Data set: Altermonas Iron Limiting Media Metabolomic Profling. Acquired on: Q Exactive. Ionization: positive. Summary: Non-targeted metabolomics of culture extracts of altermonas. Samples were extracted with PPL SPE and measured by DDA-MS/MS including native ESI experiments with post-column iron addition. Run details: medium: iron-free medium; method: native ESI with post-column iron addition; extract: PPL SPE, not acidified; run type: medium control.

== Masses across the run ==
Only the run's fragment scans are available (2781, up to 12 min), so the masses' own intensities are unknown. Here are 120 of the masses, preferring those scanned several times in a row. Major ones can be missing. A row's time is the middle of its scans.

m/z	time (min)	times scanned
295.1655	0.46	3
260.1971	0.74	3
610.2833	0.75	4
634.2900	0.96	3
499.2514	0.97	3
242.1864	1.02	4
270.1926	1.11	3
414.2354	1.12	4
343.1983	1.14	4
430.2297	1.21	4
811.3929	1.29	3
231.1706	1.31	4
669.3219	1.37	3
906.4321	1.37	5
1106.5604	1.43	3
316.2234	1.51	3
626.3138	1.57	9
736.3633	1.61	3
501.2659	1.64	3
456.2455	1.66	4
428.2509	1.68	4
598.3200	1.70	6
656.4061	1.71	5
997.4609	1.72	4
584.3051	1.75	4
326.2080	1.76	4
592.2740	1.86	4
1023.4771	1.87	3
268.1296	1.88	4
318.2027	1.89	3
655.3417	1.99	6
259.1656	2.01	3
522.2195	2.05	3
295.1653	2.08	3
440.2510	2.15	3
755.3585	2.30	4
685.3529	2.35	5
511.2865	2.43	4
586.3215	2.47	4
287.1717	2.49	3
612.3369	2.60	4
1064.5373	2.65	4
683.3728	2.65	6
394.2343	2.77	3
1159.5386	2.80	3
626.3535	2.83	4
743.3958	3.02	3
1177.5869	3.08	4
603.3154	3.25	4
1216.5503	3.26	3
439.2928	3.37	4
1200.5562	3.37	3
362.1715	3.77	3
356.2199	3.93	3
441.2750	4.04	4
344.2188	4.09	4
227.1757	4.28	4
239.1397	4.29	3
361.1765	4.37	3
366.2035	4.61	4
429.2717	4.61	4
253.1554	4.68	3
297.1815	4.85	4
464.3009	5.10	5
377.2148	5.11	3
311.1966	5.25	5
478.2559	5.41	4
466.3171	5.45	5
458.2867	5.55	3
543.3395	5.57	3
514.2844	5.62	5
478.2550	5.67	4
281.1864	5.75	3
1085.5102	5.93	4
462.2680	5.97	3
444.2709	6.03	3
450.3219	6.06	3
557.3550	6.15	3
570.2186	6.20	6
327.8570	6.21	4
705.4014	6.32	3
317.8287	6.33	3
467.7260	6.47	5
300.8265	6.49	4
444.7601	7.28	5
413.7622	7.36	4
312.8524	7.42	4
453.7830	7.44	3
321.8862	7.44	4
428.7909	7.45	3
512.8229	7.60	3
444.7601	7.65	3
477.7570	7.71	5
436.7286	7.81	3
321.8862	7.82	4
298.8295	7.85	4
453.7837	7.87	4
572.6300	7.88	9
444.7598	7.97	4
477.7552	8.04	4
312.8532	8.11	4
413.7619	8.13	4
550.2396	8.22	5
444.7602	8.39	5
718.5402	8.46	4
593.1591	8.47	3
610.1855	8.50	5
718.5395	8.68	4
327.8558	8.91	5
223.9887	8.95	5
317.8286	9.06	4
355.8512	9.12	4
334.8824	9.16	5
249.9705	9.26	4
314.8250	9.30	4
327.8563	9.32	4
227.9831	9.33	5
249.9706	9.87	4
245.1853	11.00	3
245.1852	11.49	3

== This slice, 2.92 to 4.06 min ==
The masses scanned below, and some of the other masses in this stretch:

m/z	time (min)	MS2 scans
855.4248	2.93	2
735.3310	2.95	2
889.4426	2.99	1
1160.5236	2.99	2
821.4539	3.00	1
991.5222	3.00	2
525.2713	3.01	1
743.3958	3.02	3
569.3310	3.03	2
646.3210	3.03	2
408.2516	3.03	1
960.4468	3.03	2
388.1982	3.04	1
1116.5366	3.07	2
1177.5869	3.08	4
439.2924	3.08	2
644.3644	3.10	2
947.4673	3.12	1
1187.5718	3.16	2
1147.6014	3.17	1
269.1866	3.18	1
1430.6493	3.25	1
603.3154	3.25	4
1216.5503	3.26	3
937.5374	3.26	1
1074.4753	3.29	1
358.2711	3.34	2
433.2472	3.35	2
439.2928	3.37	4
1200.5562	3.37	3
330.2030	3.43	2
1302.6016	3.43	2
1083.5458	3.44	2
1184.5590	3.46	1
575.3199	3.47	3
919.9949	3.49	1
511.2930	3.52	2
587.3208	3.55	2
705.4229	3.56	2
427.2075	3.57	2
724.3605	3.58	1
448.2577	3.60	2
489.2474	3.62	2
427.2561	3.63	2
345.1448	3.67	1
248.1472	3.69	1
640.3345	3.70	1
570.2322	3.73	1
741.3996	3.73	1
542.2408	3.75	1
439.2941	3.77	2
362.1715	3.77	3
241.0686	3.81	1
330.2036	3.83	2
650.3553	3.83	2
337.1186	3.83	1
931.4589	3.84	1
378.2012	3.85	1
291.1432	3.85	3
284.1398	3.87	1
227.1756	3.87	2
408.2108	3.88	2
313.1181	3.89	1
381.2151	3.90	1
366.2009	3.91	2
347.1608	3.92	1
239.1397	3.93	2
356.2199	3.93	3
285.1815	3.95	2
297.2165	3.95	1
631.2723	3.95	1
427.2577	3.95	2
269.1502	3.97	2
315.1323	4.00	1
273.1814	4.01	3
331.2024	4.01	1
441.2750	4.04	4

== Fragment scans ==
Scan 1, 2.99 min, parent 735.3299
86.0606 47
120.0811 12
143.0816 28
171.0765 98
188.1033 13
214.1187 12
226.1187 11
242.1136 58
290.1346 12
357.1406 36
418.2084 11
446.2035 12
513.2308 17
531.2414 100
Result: C32H47N8O12+; most likely C32H46N8O12 as [M+H]+. No structure assigned.
Assigned peaks: 86.0606 C4H8NO+; 120.0811 C8H10N+; 143.0816 C6H11N2O2+; 171.0765 C7H11N2O3+; 188.1033 C7H14N3O3+; 214.1187 C9H16N3O3+; 226.1187 C10H16N3O3+; 242.1136 C10H16N3O4+; 290.1346 C11H20N3O6+; 513.2308 C21H33N6O9+; 531.2414 C21H35N6O10+
Possible structures for C32H46N8O12 [M+H]+ (probability): CC(NC(=O)CNC(=O)C1CC(O)CN1C(=O)C(Cc1ccccc1)NC(=O)CN)C(=O)NC(CC(=O)O)C(=O)NCC(=O)NC(C(=O)O)C(C)C (in silico) (14%); not listed (86%)

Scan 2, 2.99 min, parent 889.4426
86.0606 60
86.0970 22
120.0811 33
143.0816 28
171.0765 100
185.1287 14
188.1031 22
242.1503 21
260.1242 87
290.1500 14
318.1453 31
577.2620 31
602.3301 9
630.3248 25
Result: Best ion formula, uncertain: C40H61N10O13+.
Assigned peaks: 86.0606 C4H8NO+; 86.0970 C5H12N+; 120.0811 C8H10N+; 143.0816 C6H11N2O2+; 171.0765 C7H11N2O3+; 185.1287 C9H17N2O2+; 188.1031 C7H14N3O3+; 242.1503 C11H20N3O3+; 260.1242 C10H18N3O5+; 290.1500 C15H20N3O3+

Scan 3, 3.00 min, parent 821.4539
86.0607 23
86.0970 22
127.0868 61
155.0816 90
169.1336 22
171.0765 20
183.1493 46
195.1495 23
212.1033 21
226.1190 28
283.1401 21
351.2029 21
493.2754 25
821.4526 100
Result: Fragments with one fitting formula: 171.0765 C7H11N2O3+, 155.0816 C7H11N2O2+, 127.0868 C6H11N2O+, 86.0970 C5H12N+, 86.0607 C4H8NO+. Possible markers: 86.0970 (leucine or isoleucine immonium). No formula scored well. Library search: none.

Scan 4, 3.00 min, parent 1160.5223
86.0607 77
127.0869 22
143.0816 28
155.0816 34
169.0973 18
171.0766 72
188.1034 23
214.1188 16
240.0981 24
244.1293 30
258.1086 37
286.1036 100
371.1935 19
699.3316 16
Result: Fragments with one fitting formula: 171.0766 C7H11N2O3+, 169.0973 C8H13N2O2+, 155.0816 C7H11N2O2+, 143.0816 C6H11N2O2+, 127.0869 C6H11N2O+, 86.0607 C4H8NO+. No formula scored well. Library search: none.

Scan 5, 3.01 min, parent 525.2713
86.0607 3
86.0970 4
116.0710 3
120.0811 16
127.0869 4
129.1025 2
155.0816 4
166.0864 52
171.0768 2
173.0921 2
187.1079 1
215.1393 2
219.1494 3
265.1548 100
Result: Best ion formula, uncertain: C28H37N4O6+.
Assigned peaks: 86.0970 C5H12N+; 120.0811 C8H10N+; 166.0864 C9H12NO2+; 265.1548 C14H21N2O3+

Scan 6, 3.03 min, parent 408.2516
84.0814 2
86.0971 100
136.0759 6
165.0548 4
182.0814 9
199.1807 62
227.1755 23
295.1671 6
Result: Tentatively Ile-Ile-Tyr, CCC(C)C(N)C(=O)NC(C(=O)NC(Cc1ccc(O)cc1)C(=O)O)C(C)CC or a related isomer (C21H33N3O5, [M+H]+). Class: Polypeptides.
Assigned peaks: 86.0971 C5H12N+; 136.0759 C8H10NO+; 165.0548 C9H9O3+; 182.0814 C9H12NO3+; 199.1807 C11H23N2O+; 227.1755 C12H23N2O2+; 295.1671 C15H23N2O4+
Possible structures for C21H33N3O5 [M+H]+ (probability): Ile-Ile-Tyr, CCC(C)C(N)C(=O)NC(C(=O)NC(Cc1ccc(O)cc1)C(=O)O)C(C)CC (14%); Ile-Leu-Tyr, CCC(C)C(N)C(=O)NC(CC(C)C)C(=O)NC(Cc1ccc(O)cc1)C(=O)O (8%); Leu-Leu-Tyr, CC(C)CC(N)C(=O)NC(CC(C)C)C(=O)NC(Cc1ccc(O)cc1)C(=O)O (6%); Leu-Ile-Tyr, CCC(C)C(NC(=O)C(N)CC(C)C)C(=O)NC(Cc1ccc(O)cc1)C(=O)O (6%); not listed (66%)

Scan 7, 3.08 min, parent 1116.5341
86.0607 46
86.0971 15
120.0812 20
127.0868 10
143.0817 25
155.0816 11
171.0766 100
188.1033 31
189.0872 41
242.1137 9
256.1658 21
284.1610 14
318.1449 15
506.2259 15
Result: Fragments with one fitting formula: 171.0766 C7H11N2O3+, 155.0816 C7H11N2O2+, 143.0817 C6H11N2O2+, 127.0868 C6H11N2O+, 120.0812 C8H10N+, 86.0971 C5H12N+, 86.0607 C4H8NO+. Possible markers: 120.0812 (phenylalanine immonium), 86.0971 (leucine or isoleucine immonium). No formula scored well. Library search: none.

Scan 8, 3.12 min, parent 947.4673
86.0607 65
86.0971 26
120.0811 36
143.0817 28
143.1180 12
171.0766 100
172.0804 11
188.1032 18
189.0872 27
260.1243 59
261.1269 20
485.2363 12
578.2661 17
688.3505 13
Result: Fragments with one fitting formula: 171.0766 C7H11N2O3+, 143.1180 C7H15N2O+, 143.0817 C6H11N2O2+, 120.0811 C8H10N+, 86.0971 C5H12N+, 86.0607 C4H8NO+. Possible markers: 120.0811 (phenylalanine immonium), 86.0971 (leucine or isoleucine immonium). No formula scored well. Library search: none.

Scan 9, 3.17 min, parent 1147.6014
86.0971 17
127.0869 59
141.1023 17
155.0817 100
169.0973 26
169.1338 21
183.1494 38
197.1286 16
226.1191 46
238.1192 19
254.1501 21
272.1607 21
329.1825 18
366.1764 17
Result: Fragments with one fitting formula: 169.1338 C9H17N2O+, 169.0973 C8H13N2O2+, 155.0817 C7H11N2O2+, 141.1023 C7H13N2O+, 127.0869 C6H11N2O+, 86.0971 C5H12N+. Possible markers: 86.0971 (leucine or isoleucine immonium). No formula scored well. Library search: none.

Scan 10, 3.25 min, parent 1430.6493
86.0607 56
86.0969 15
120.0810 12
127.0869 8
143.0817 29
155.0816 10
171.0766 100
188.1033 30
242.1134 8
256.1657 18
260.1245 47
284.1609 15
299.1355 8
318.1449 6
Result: Fragments with one fitting formula: 171.0766 C7H11N2O3+, 143.0817 C6H11N2O2+, 127.0869 C6H11N2O+, 120.0810 C8H10N+, 86.0969 C5H12N+, 86.0607 C4H8NO+. No formula scored well. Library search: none.

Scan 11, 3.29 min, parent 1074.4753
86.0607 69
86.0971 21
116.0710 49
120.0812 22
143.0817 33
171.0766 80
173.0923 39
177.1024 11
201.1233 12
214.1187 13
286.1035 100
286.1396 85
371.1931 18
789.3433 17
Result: Fragments with one fitting formula: 173.0923 C7H13N2O3+, 171.0766 C7H11N2O3+, 143.0817 C6H11N2O2+, 120.0812 C8H10N+, 116.0710 C5H10NO2+, 86.0971 C5H12N+, 86.0607 C4H8NO+. Possible markers: 120.0812 (phenylalanine immonium), 86.0971 (leucine or isoleucine immonium). No formula scored well. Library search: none.

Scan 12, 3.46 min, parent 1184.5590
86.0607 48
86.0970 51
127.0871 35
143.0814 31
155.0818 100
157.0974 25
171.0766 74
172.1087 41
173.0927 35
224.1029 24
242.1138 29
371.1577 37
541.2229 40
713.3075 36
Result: Fragments with one fitting formula: 171.0766 C7H11N2O3+, 157.0974 C7H13N2O2+, 155.0818 C7H11N2O2+, 143.0814 C6H11N2O2+, 127.0871 C6H11N2O+, 86.0970 C5H12N+, 86.0607 C4H8NO+. Possible markers: 86.0970 (leucine or isoleucine immonium). No formula scored well. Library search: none.

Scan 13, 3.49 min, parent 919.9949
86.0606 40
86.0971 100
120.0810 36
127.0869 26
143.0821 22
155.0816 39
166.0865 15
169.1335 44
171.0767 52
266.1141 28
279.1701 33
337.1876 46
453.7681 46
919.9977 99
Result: Fragments with one fitting formula: 171.0767 C7H11N2O3+, 155.0816 C7H11N2O2+, 143.0821 C6H11N2O2+, 127.0869 C6H11N2O+, 120.0810 C8H10N+, 86.0971 C5H12N+, 86.0606 C4H8NO+. Possible markers: 120.0810 (phenylalanine immonium), 86.0971 (leucine or isoleucine immonium). No formula scored well. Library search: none.

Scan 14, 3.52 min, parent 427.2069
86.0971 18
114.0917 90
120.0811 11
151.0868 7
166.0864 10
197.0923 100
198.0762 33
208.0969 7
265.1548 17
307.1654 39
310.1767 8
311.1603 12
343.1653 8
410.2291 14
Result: C20H31N2O8+; most likely C20H30N2O8 as [M+H]+. No structure assigned. This scan alone may not settle the call.
Assigned peaks: 86.0971 C5H12N+; 114.0917 C6H12NO+; 120.0811 C8H10N+; 151.0868 C8H11N2O+; 166.0864 C9H12NO2+; 197.0923 C9H13N2O3+; 198.0762 C9H12NO4+; 208.0969 C11H14NO3+; 265.1548 C14H21N2O3+; 307.1654 C16H23N2O4+; 311.1603 C15H23N2O5+; 343.1653 C19H23N2O4+
Possible structures for C20H30N2O8 [M+H]+ (probability): CC(C)C(NC(=O)C(Cc1ccccc1)NC1OC(CO)C(O)C(O)C1O)C(=O)O (in silico) (11%); not listed (89%)

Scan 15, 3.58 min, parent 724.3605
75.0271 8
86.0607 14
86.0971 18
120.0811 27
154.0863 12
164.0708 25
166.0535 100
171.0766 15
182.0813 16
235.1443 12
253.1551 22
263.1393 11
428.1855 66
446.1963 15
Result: Fragments with one fitting formula: 171.0766 C7H11N2O3+, 154.0863 C8H12NO2+, 120.0811 C8H10N+, 86.0971 C5H12N+, 86.0607 C4H8NO+. Possible markers: 120.0811 (phenylalanine immonium), 86.0971 (leucine or isoleucine immonium). No formula scored well. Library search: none.

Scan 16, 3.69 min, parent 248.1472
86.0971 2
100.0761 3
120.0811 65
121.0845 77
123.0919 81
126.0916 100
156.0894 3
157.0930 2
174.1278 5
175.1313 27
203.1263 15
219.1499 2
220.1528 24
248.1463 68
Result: Mass differences fit CO to 220.1528, CH3NO to 203.1263. Fragments with one fitting formula: 174.1278 C12H16N+, 123.0919 C7H11N2+, 120.0811 C8H10N+. Possible markers: 120.0811 (phenylalanine immonium). No formula scored well. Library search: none.

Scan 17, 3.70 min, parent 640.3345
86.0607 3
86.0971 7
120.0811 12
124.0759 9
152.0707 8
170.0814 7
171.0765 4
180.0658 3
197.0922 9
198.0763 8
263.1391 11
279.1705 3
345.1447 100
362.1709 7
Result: Fragments with one fitting formula: 170.0814 C8H12NO3+, 152.0707 C8H10NO2+, 124.0759 C7H10NO+, 120.0811 C8H10N+, 86.0971 C5H12N+. No formula scored well. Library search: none.

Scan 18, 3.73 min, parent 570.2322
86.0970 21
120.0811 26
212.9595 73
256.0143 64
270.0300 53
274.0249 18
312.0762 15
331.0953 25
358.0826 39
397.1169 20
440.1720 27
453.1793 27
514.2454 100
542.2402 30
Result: Fragments with one fitting formula: 120.0811 C8H10N+, 86.0970 C5H12N+. Possible markers: 120.0811 (phenylalanine immonium), 86.0970 (leucine or isoleucine immonium). No formula scored well. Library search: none.

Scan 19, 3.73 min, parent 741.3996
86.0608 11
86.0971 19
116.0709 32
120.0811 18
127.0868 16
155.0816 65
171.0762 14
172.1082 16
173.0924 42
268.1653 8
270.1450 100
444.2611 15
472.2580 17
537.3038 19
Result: Fragments with one fitting formula: 173.0924 C7H13N2O3+, 172.1082 C7H14N3O2+, 171.0762 C7H11N2O3+, 155.0816 C7H11N2O2+, 127.0868 C6H11N2O+, 120.0811 C8H10N+, 116.0709 C5H10NO2+, 86.0971 C5H12N+, 86.0608 C4H8NO+. Possible markers: 120.0811 (phenylalanine immonium), 86.0971 (leucine or isoleucine immonium). No formula scored well. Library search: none.

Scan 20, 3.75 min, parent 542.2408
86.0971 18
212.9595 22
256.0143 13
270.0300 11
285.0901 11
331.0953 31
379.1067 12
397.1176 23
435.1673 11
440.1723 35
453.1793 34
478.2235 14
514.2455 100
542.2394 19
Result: Mass differences fit CO to 514.2455, CH2O2 + H2O to 478.2235. Fragments with one fitting formula: 86.0971 C5H12N+. Possible markers: 86.0971 (leucine or isoleucine immonium). No formula scored well. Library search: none.

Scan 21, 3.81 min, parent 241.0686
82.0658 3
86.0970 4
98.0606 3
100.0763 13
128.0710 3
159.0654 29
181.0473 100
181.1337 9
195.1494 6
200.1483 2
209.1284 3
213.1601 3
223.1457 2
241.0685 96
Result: Mass differences fit C2H4O2 to 181.0473. No formula scored well. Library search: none.

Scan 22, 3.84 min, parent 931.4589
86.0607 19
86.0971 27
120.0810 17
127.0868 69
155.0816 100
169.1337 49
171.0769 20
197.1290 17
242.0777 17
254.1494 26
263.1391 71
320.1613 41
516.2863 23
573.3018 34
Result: Fragments with one fitting formula: 171.0769 C7H11N2O3+, 155.0816 C7H11N2O2+, 127.0868 C6H11N2O+, 120.0810 C8H10N+, 86.0971 C5H12N+, 86.0607 C4H8NO+. Possible markers: 120.0810 (phenylalanine immonium), 86.0971 (leucine or isoleucine immonium). No formula scored well. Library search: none.

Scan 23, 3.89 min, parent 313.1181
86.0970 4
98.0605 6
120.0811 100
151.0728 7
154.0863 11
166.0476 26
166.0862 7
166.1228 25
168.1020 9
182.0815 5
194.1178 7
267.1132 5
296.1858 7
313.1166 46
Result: Formula candidates: C17H17N2O4+, score 0.81. The first would be C17H16N2O4 as [M+H]+. If C17H17N2O4+: fragments: 267.1132 C16H15N2O2+, 182.0815 C9H12NO3+, 166.0862 C9H12NO2+, 154.0863 C8H12NO2+, 120.0811 C8H10N+, 98.0605 C5H8NO+. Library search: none.

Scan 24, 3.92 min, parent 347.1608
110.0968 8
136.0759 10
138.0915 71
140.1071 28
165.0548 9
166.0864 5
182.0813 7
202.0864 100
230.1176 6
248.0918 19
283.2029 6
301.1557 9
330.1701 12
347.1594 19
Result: C18H23N2O5+; most likely C18H22N2O5 as [M+H]+. No structure assigned.
Assigned peaks: 110.0968 C7H12N+; 136.0759 C8H10NO+; 138.0915 C8H12NO+; 140.1071 C8H14NO+; 165.0548 C9H9O3+; 166.0864 C9H12NO2+; 182.0813 C9H12NO3+; 202.0864 C12H12NO2+; 230.1176 C14H16NO2+; 248.0918 C13H14NO4+ loss of C5H9NO; 301.1557 C17H21N2O3+ loss of CH2O2; 347.1594 C18H23N2O5+ precursor

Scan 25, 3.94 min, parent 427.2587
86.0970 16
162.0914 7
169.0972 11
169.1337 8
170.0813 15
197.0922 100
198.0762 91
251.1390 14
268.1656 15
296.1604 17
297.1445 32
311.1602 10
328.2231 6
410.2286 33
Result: Fragments with one fitting formula: 86.0970 C5H12N+. Possible markers: 86.0970 (leucine or isoleucine immonium). No formula scored well. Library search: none.

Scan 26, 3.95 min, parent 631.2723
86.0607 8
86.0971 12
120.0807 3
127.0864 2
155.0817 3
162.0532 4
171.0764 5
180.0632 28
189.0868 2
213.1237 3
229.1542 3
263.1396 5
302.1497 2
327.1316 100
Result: Formula candidates: C28H43N2O14+, score 0.51. If C28H43N2O14+: assigned product ions: 263.1396 C14H19N2O3+, 171.0764 C7H11N2O3+, 86.0971 C5H12N+, 86.0607 C4H8NO+. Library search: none.

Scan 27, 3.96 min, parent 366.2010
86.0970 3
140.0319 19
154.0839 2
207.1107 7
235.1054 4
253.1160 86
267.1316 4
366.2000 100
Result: C16H29N3NaO5+; most likely C16H29N3O5 as [M+Na]+. No structure assigned.
Assigned peaks: 140.0319 C4H7NNaO3+; 207.1107 C9H16N2NaO2+; 235.1054 C10H16N2NaO3+; 253.1160 C10H18N2NaO4+; 267.1316 C11H20N2NaO4+ loss of C5H9NO; 366.2000 C16H29N3NaO5+ precursor

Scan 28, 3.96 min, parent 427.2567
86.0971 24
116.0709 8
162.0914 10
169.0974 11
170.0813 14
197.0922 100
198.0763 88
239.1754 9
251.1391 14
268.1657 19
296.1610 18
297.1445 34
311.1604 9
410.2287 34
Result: Best ion formula, uncertain: C20H35N4O6+. This spectrum alone may not be enough to confirm it.
Assigned peaks: 86.0971 C5H12N+; 116.0709 C5H10NO2+; 162.0914 C10H12NO+; 169.0974 C8H13N2O2+; 170.0813 C8H12NO3+; 197.0922 C9H13N2O3+; 198.0763 C9H12NO4+; 239.1754 C13H23N2O2+; 251.1391 C13H19N2O3+; 268.1657 C13H22N3O3+; 296.1610 C14H22N3O4+; 297.1445 C14H21N2O5+; 311.1604 C15H23N2O5+; 410.2287 C20H32N3O6+ loss of NH3

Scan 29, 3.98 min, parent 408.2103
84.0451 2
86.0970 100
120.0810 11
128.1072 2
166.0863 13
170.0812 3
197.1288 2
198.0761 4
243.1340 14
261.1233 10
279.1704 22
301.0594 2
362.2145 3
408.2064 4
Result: Fragments with one fitting formula: 120.0810 C8H10N+, 86.0970 C5H12N+. Possible markers: 86.0970 (leucine or isoleucine immonium). No formula scored well. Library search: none.

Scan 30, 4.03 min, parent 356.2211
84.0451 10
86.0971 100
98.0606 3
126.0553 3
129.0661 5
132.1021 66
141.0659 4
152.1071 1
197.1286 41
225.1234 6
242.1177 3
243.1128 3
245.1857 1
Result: Fragments with one fitting formula: 132.1021 C6H14NO2+, 129.0661 C5H9N2O2+, 86.0971 C5H12N+, 84.0451 C4H6NO+. Possible markers: 86.0971 (leucine or isoleucine immonium). No formula scored well. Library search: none.

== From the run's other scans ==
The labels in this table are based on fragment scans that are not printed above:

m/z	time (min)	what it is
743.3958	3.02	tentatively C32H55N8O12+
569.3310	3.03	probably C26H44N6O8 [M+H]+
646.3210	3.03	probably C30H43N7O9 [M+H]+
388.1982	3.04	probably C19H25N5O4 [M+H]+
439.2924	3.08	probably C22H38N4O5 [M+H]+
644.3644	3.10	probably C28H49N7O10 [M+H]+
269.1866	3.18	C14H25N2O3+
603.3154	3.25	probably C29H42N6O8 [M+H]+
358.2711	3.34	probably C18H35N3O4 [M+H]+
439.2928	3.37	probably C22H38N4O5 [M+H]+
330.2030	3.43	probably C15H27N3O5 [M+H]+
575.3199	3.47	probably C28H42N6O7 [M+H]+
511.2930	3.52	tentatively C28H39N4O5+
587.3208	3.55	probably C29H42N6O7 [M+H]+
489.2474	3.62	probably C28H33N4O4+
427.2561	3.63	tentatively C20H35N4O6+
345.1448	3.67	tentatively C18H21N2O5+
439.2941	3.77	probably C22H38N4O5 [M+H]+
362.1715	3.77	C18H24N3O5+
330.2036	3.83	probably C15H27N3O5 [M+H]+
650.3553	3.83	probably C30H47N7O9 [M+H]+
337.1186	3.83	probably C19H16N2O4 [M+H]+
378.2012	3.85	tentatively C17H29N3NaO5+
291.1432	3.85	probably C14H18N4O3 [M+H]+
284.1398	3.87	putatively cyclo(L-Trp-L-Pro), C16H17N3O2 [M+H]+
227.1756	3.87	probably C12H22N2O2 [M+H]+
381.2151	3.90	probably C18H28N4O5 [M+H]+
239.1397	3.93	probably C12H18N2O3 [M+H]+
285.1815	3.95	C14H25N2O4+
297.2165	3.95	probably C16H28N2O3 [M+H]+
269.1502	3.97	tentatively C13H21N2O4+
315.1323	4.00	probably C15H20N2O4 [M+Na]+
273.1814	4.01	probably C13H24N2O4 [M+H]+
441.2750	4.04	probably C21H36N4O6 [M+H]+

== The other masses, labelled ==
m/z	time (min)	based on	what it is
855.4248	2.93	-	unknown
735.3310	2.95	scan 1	probably C32H46N8O12 [M+H]+
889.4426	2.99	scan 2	tentatively C40H61N10O13+
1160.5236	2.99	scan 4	unknown
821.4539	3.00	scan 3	unknown
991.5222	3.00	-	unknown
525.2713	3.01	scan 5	tentatively C28H37N4O6+
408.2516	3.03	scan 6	tentatively Ile-Ile-Tyr or an isomer, C21H33N3O5 [M+H]+
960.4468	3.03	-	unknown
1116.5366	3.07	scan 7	unknown
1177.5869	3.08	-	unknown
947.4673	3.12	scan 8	unknown
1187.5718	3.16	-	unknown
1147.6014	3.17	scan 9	unknown
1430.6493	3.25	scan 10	unknown
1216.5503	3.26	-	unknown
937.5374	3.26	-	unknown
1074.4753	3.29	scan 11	unknown
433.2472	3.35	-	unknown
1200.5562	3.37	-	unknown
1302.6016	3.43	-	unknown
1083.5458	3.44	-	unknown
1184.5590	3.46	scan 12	unknown
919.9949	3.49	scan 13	unknown
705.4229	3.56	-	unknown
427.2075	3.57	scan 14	probably C20H30N2O8 [M+H]+
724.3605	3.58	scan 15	unknown
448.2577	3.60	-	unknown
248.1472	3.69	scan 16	unknown
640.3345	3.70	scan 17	unknown
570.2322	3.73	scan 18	unknown
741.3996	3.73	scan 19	unknown
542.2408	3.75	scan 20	unknown
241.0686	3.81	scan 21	unknown
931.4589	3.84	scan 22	unknown
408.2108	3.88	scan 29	unknown
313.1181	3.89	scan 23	unknown
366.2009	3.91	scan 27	probably C16H29N3O5 [M+Na]+
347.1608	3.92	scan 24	probably C18H22N2O5 [M+H]+
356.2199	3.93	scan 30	unknown
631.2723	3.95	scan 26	unknown
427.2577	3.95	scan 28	tentatively C20H35N4O6+
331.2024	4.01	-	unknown